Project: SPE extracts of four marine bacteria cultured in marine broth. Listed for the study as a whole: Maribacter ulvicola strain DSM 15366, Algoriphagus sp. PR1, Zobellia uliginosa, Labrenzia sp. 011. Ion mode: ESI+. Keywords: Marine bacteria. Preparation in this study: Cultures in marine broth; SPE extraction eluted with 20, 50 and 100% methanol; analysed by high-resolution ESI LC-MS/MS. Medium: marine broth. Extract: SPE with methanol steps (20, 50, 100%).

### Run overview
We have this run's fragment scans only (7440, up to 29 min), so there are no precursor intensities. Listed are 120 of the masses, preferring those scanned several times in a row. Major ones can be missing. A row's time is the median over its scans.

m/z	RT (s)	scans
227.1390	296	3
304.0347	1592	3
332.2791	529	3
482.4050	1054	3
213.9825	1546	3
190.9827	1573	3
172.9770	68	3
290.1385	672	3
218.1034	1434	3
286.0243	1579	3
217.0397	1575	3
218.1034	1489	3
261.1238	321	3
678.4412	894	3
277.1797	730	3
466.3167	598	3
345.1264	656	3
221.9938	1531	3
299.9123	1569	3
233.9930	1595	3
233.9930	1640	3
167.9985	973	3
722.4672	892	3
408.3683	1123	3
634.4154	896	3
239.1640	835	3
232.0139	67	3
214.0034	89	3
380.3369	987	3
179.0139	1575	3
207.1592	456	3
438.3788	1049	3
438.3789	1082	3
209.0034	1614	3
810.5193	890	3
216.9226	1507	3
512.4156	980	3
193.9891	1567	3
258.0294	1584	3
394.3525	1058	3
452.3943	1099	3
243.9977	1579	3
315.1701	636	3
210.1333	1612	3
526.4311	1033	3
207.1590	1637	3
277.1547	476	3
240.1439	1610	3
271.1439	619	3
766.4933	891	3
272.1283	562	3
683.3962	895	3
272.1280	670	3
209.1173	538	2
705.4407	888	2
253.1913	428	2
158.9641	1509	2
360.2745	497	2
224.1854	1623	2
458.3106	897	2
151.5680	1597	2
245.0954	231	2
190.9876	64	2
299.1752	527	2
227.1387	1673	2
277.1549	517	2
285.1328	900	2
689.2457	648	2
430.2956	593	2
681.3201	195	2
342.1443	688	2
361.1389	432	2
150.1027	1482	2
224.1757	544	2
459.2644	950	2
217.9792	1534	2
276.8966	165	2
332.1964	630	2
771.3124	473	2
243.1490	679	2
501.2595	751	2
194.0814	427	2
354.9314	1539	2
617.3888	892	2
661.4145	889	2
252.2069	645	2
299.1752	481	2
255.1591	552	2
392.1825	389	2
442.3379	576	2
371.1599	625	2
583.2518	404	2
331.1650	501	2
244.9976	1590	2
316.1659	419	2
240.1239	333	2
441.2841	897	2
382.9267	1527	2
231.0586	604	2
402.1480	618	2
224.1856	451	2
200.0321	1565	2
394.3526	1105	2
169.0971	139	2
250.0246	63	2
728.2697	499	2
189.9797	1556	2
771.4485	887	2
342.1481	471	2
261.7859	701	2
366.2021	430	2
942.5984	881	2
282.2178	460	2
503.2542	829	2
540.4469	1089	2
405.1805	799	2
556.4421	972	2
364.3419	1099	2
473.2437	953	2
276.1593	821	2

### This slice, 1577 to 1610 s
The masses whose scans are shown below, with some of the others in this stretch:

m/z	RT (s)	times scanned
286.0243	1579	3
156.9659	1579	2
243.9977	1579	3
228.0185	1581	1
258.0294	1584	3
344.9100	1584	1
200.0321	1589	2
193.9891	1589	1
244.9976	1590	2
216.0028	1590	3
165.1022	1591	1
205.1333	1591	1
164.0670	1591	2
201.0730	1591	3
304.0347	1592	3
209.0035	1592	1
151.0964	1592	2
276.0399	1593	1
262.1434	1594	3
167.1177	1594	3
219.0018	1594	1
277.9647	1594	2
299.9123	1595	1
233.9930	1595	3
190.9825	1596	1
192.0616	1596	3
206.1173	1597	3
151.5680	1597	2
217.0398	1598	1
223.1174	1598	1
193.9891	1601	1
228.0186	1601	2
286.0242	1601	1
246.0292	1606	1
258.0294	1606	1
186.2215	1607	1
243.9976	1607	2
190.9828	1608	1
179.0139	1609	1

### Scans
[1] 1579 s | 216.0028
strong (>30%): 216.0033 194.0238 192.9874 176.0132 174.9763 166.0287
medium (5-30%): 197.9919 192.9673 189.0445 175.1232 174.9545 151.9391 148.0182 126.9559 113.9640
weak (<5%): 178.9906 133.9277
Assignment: Likely inorganic or metal-containing ion.

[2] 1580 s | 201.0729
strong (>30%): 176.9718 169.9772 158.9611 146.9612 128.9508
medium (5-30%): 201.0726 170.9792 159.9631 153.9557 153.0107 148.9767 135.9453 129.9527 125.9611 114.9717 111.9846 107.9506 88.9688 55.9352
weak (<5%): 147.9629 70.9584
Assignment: Likely inorganic or metal-containing ion.

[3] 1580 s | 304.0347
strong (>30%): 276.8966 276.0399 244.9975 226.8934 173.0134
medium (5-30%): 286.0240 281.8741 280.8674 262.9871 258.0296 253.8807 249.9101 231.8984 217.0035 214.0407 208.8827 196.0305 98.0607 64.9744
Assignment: Neutral losses: CO to 276.0399. Small ions: 98.0607 C5H8NO+. Formula: undetermined. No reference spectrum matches.

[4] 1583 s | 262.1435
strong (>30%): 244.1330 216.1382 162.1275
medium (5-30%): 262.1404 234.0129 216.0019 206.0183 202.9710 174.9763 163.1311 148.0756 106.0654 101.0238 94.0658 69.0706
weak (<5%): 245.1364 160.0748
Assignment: Likely formula C15H19NO3 ([M+H]+, ion C15H20NO3+). Likely class: Benzene and substituted derivatives.
Annotated peaks:
- m/z 244.1330 C15H18NO2+
- m/z 216.1382 C14H18NO+
- m/z 162.1275 C11H16N+
- m/z 160.0748 C10H10NO+
- m/z 148.0756 C9H10NO+
- m/z 106.0654 C7H8N+
- m/z 101.0238 C4H5O3+
- m/z 94.0658 C6H8N+
- m/z 69.0706 C5H9+

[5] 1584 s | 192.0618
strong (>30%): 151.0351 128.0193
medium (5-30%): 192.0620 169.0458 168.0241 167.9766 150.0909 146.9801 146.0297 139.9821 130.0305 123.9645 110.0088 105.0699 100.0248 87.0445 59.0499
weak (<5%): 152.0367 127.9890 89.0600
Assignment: Small ions: 87.0445 C4H7O2+. Formula: undetermined. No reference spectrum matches.

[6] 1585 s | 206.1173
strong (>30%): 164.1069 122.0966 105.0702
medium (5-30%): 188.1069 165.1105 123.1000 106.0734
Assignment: Likely formula C12H15NO2 ([M+H]+, ion C12H16NO2+).
Annotated peaks:
- m/z 188.1069 C12H14NO+
- m/z 164.1069 C10H14NO+
- m/z 122.0966 C8H12N+
- m/z 105.0702 C8H9+

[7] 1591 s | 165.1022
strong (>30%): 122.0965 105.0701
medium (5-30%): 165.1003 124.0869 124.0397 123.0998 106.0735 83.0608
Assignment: Ion formula C9H13N2O+; adduct and structure open.
Structure candidates for C9H12N2O [M+H]+, most likely first:
- Phenethylurea, NC(=O)NCCc1ccccc1 (15%)
- not listed (85%)
Annotated peaks:
- m/z 165.1003 C9H13N2O+ precursor
- m/z 122.0965 C8H12N+
- m/z 105.0701 C8H9+
- m/z 83.0608 C4H7N2+

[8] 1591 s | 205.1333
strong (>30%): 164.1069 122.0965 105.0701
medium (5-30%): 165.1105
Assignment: Ion formula C12H17N2O+; adduct and structure open.
Annotated peaks:
- m/z 164.1069 C10H14NO+
- m/z 122.0965 C8H12N+
- m/z 105.0701 C8H9+

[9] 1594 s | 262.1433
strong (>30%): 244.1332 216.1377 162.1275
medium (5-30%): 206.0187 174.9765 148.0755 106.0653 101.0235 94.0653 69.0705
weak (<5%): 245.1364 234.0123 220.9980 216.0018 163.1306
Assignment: Likely formula C15H19NO3 ([M+H]+, ion C15H20NO3+). Likely class: Benzene and substituted derivatives.
Annotated peaks:
- m/z 244.1332 C15H18NO2+
- m/z 216.1377 C14H18NO+
- m/z 162.1275 C11H16N+
- m/z 148.0755 C9H10NO+
- m/z 106.0653 C7H8N+
- m/z 101.0235 C4H5O3+
- m/z 94.0653 C6H8N+
- m/z 69.0705 C5H9+

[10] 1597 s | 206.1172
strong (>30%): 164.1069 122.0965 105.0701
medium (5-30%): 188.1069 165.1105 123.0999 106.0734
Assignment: Likely formula C12H15NO2 ([M+H]+, ion C12H16NO2+).
Annotated peaks:
- m/z 188.1069 C12H14NO+
- m/z 164.1069 C10H14NO+
- m/z 122.0965 C8H12N+
- m/z 105.0701 C8H9+

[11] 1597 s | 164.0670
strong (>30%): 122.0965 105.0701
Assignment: Small ions: 105.0701 C8H9+. Formula: undetermined. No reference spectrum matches.

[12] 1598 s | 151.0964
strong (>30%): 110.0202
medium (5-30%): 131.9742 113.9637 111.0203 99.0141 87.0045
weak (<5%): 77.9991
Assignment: Tentative composition C6H15O4+. Some main peaks are unassigned, so the spectrum may be mixed.

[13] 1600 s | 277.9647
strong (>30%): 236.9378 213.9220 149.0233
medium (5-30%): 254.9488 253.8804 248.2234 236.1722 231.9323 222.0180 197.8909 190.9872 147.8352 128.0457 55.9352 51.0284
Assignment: Tentative composition C9H6NNaO4PS+.

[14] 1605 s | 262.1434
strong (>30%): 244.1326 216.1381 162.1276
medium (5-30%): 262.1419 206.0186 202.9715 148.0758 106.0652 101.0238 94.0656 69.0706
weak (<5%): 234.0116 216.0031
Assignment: Likely formula C15H19NO3 ([M+H]+, ion C15H20NO3+). Likely class: Benzene and substituted derivatives.
Annotated peaks:
- m/z 262.1419 C15H20NO3+ precursor
- m/z 244.1326 C15H18NO2+
- m/z 216.1381 C14H18NO+
- m/z 162.1276 C11H16N+
- m/z 148.0758 C9H10NO+
- m/z 106.0652 C7H8N+
- m/z 101.0238 C4H5O3+
- m/z 94.0656 C6H8N+
- m/z 69.0706 C5H9+

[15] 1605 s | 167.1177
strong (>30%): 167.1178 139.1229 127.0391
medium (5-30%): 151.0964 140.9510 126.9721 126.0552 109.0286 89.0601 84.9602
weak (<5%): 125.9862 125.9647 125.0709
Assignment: Tentative composition C9H15N2O+. The call may need more than this one scan.

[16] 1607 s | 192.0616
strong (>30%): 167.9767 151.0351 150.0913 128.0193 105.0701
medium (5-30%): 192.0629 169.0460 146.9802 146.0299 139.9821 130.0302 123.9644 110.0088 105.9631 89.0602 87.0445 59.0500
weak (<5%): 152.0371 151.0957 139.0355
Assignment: Small ions: 89.0602 C4H9O2+. Formula: undetermined. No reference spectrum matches.

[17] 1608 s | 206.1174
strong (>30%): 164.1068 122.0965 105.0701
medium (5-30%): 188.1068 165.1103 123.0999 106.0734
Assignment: Likely formula C12H15NO2 ([M+H]+, ion C12H16NO2+).
Annotated peaks:
- m/z 188.1068 C12H14NO+
- m/z 164.1068 C10H14NO+
- m/z 122.0965 C8H12N+
- m/z 105.0701 C8H9+

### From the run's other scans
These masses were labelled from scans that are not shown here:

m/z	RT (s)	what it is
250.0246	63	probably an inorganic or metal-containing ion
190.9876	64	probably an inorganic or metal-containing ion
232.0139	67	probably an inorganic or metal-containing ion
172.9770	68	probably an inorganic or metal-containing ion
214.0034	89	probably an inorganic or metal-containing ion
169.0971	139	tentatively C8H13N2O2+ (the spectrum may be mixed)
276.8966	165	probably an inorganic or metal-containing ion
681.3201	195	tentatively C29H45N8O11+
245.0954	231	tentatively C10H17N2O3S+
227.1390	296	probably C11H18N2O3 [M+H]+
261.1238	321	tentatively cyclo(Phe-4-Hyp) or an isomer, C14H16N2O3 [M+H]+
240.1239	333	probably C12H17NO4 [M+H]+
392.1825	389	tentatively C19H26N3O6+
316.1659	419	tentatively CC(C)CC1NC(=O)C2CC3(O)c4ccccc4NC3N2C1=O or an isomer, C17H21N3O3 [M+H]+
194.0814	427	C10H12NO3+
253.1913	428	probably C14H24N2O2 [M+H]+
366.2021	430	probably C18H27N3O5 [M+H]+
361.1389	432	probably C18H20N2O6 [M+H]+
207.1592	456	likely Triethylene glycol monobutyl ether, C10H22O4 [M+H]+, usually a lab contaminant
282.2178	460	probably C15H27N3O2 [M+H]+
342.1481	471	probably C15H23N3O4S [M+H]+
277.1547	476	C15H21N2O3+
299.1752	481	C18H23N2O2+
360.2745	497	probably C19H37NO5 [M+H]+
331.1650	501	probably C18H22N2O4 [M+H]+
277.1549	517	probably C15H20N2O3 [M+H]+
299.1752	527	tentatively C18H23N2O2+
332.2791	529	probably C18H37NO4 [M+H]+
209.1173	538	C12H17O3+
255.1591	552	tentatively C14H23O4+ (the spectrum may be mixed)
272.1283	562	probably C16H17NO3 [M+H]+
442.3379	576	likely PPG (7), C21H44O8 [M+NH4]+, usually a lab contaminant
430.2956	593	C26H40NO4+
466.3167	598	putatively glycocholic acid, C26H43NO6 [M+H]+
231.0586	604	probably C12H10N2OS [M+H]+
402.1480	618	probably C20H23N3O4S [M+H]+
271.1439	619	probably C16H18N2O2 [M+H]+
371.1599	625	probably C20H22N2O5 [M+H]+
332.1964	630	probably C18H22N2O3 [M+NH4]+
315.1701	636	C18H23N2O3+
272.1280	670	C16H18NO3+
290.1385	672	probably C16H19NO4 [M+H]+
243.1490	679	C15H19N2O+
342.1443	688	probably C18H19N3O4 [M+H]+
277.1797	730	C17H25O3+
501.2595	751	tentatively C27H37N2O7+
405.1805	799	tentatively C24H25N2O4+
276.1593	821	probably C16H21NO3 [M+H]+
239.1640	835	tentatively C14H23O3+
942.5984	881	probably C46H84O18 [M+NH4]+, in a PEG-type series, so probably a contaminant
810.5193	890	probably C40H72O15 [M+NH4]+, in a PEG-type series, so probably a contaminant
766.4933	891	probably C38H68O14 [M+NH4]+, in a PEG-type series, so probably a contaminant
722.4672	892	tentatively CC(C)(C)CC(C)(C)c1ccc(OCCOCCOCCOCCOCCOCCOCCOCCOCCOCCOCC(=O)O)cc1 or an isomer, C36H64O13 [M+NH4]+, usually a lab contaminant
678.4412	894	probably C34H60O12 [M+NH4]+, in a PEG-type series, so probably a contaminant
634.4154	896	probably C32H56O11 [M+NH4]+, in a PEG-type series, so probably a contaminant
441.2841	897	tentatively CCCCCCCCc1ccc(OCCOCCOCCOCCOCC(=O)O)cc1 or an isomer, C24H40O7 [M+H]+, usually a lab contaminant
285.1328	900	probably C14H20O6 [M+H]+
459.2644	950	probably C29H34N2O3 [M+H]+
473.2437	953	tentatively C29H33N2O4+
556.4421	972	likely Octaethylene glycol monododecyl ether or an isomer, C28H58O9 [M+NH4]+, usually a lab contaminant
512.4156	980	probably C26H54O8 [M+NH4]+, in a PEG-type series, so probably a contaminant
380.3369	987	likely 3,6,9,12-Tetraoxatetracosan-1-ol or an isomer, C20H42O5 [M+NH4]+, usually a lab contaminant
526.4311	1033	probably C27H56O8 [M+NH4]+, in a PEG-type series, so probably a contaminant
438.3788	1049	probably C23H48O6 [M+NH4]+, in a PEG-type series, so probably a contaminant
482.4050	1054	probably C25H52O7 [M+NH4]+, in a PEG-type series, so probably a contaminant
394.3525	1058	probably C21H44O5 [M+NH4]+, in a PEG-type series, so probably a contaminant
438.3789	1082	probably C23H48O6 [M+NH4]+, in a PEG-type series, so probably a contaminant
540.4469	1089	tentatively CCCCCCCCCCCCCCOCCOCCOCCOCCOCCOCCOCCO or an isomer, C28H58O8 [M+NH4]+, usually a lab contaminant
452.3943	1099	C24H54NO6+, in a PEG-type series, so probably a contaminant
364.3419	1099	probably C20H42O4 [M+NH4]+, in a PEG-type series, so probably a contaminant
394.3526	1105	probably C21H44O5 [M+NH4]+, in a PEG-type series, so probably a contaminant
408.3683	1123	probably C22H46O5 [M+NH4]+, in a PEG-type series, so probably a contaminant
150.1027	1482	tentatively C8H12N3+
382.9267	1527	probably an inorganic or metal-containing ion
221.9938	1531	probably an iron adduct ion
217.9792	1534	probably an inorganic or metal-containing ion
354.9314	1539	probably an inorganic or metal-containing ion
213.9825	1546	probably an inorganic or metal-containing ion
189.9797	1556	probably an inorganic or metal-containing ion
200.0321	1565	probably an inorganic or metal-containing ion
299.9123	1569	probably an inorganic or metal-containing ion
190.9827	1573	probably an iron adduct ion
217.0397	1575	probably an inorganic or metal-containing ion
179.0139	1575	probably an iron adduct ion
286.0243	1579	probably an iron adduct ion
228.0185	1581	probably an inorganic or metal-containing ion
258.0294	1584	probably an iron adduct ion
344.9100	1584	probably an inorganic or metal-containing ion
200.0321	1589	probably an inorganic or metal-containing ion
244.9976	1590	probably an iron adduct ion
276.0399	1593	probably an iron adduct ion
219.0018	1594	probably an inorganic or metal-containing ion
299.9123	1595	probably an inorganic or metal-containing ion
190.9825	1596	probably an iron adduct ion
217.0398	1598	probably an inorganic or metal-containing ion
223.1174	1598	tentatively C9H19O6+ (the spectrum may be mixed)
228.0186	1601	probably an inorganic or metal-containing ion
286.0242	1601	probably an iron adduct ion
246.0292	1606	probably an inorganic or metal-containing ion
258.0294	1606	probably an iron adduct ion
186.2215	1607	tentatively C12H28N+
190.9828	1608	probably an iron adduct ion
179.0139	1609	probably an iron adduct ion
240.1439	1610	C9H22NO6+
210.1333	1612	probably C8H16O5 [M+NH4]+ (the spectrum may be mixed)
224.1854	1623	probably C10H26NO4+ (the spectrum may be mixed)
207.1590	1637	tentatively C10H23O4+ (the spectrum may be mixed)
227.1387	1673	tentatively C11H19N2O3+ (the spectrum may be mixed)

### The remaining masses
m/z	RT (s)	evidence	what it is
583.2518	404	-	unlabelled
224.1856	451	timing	probably [M+NH4]+ of the molecule that gives 207.1592 (likely Triethylene glycol monobutyl ether), usually a lab contaminant
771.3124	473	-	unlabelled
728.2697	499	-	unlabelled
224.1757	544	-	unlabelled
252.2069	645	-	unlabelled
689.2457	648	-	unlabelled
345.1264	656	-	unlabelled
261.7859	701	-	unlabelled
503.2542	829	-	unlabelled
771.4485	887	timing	probably [M+Na]+ of the molecule that gives 766.4933 (C38H68O14), in a PEG-type series, so probably a contaminant
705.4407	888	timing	probably [M+H]+ of the molecule that gives 722.4672 (C36H64O13), usually a lab contaminant
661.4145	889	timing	probably [M+H]+ of the molecule that gives 678.4412 (C34H60O12), in a PEG-type series, so probably a contaminant
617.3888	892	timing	probably [M+H]+ of the molecule that gives 634.4154 (C32H56O11), in a PEG-type series, so probably a contaminant
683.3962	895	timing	probably [M+Na]+ of the molecule that gives 678.4412 (C34H60O12), in a PEG-type series, so probably a contaminant
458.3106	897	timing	probably [M+NH4]+ of the molecule that gives 441.2841 (tentatively CCCCCCCCc1ccc(OCCOCCOCCOCCOCC(=O)O)cc1 or an isomer), usually a lab contaminant
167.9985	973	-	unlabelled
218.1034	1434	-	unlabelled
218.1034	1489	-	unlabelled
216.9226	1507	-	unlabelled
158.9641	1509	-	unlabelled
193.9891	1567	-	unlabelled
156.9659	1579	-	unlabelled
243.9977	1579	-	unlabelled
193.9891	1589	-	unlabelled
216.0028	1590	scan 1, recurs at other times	probably an inorganic or metal-containing ion (perhaps background, or a peak's tail)
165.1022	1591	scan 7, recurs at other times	C9H13N2O+ (perhaps background, or a peak's tail)
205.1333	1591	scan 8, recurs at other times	C12H17N2O+ (perhaps background, or a peak's tail)
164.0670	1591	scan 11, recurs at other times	unlabelled (perhaps background, or a peak's tail)
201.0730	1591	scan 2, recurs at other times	probably an inorganic or metal-containing ion (perhaps background, or a peak's tail)
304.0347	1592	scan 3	unlabelled
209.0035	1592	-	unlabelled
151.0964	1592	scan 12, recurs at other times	tentatively C6H15O4+ (the spectrum may be mixed) (perhaps background, or a peak's tail)
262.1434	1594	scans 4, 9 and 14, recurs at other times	probably C15H19NO3 [M+H]+ (perhaps background, or a peak's tail)
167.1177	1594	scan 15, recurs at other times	tentatively C9H15N2O+ (perhaps background, or a peak's tail)
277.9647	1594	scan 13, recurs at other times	tentatively C9H6NNaO4PS+ (perhaps background, or a peak's tail)
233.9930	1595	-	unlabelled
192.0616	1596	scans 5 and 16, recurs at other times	unlabelled (perhaps background, or a peak's tail)
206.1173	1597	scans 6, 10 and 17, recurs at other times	probably C12H15NO2 [M+H]+ (perhaps background, or a peak's tail)
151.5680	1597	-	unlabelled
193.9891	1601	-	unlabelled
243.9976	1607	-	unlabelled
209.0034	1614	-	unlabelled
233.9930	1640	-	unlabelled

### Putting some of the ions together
- At 456 s, 2 masses probably come from one molecule, likely Triethylene glycol monobutyl ether (C10H22O4), usually a lab contaminant: 207.1592 [M+H]+ and 224.1856 [M+NH4]+.
- At 891 s, 2 masses probably come from one molecule, C38H68O14, in a PEG-type series, so probably a contaminant: 766.4933 [M+NH4]+ and 771.4485 [M+Na]+.
- At 892 s, 2 masses probably come from one molecule, tentatively CC(C)(C)CC(C)(C)c1ccc(OCCOCCOCCOCCOCCOCCOCCOCCOCCOCCOCC(=O)O)cc1 or an isomer (C36H64O13), usually a lab contaminant: 722.4672 [M+NH4]+ and 705.4407 [M+H]+.
- At 894 s, 3 masses probably come from one molecule, C34H60O12, in a PEG-type series, so probably a contaminant: 678.4412 [M+NH4]+, 661.4145 [M+H]+ and 683.3962 [M+Na]+.
- At 896 s, 2 masses probably come from one molecule, C32H56O11, in a PEG-type series, so probably a contaminant: 634.4154 [M+NH4]+ and 617.3888 [M+H]+.
- At 897 s, 2 masses probably come from one molecule, tentatively CCCCCCCCc1ccc(OCCOCCOCCOCCOCC(=O)O)cc1 or an isomer (C24H40O7), usually a lab contaminant: 441.2841 [M+H]+ and 458.3106 [M+NH4]+.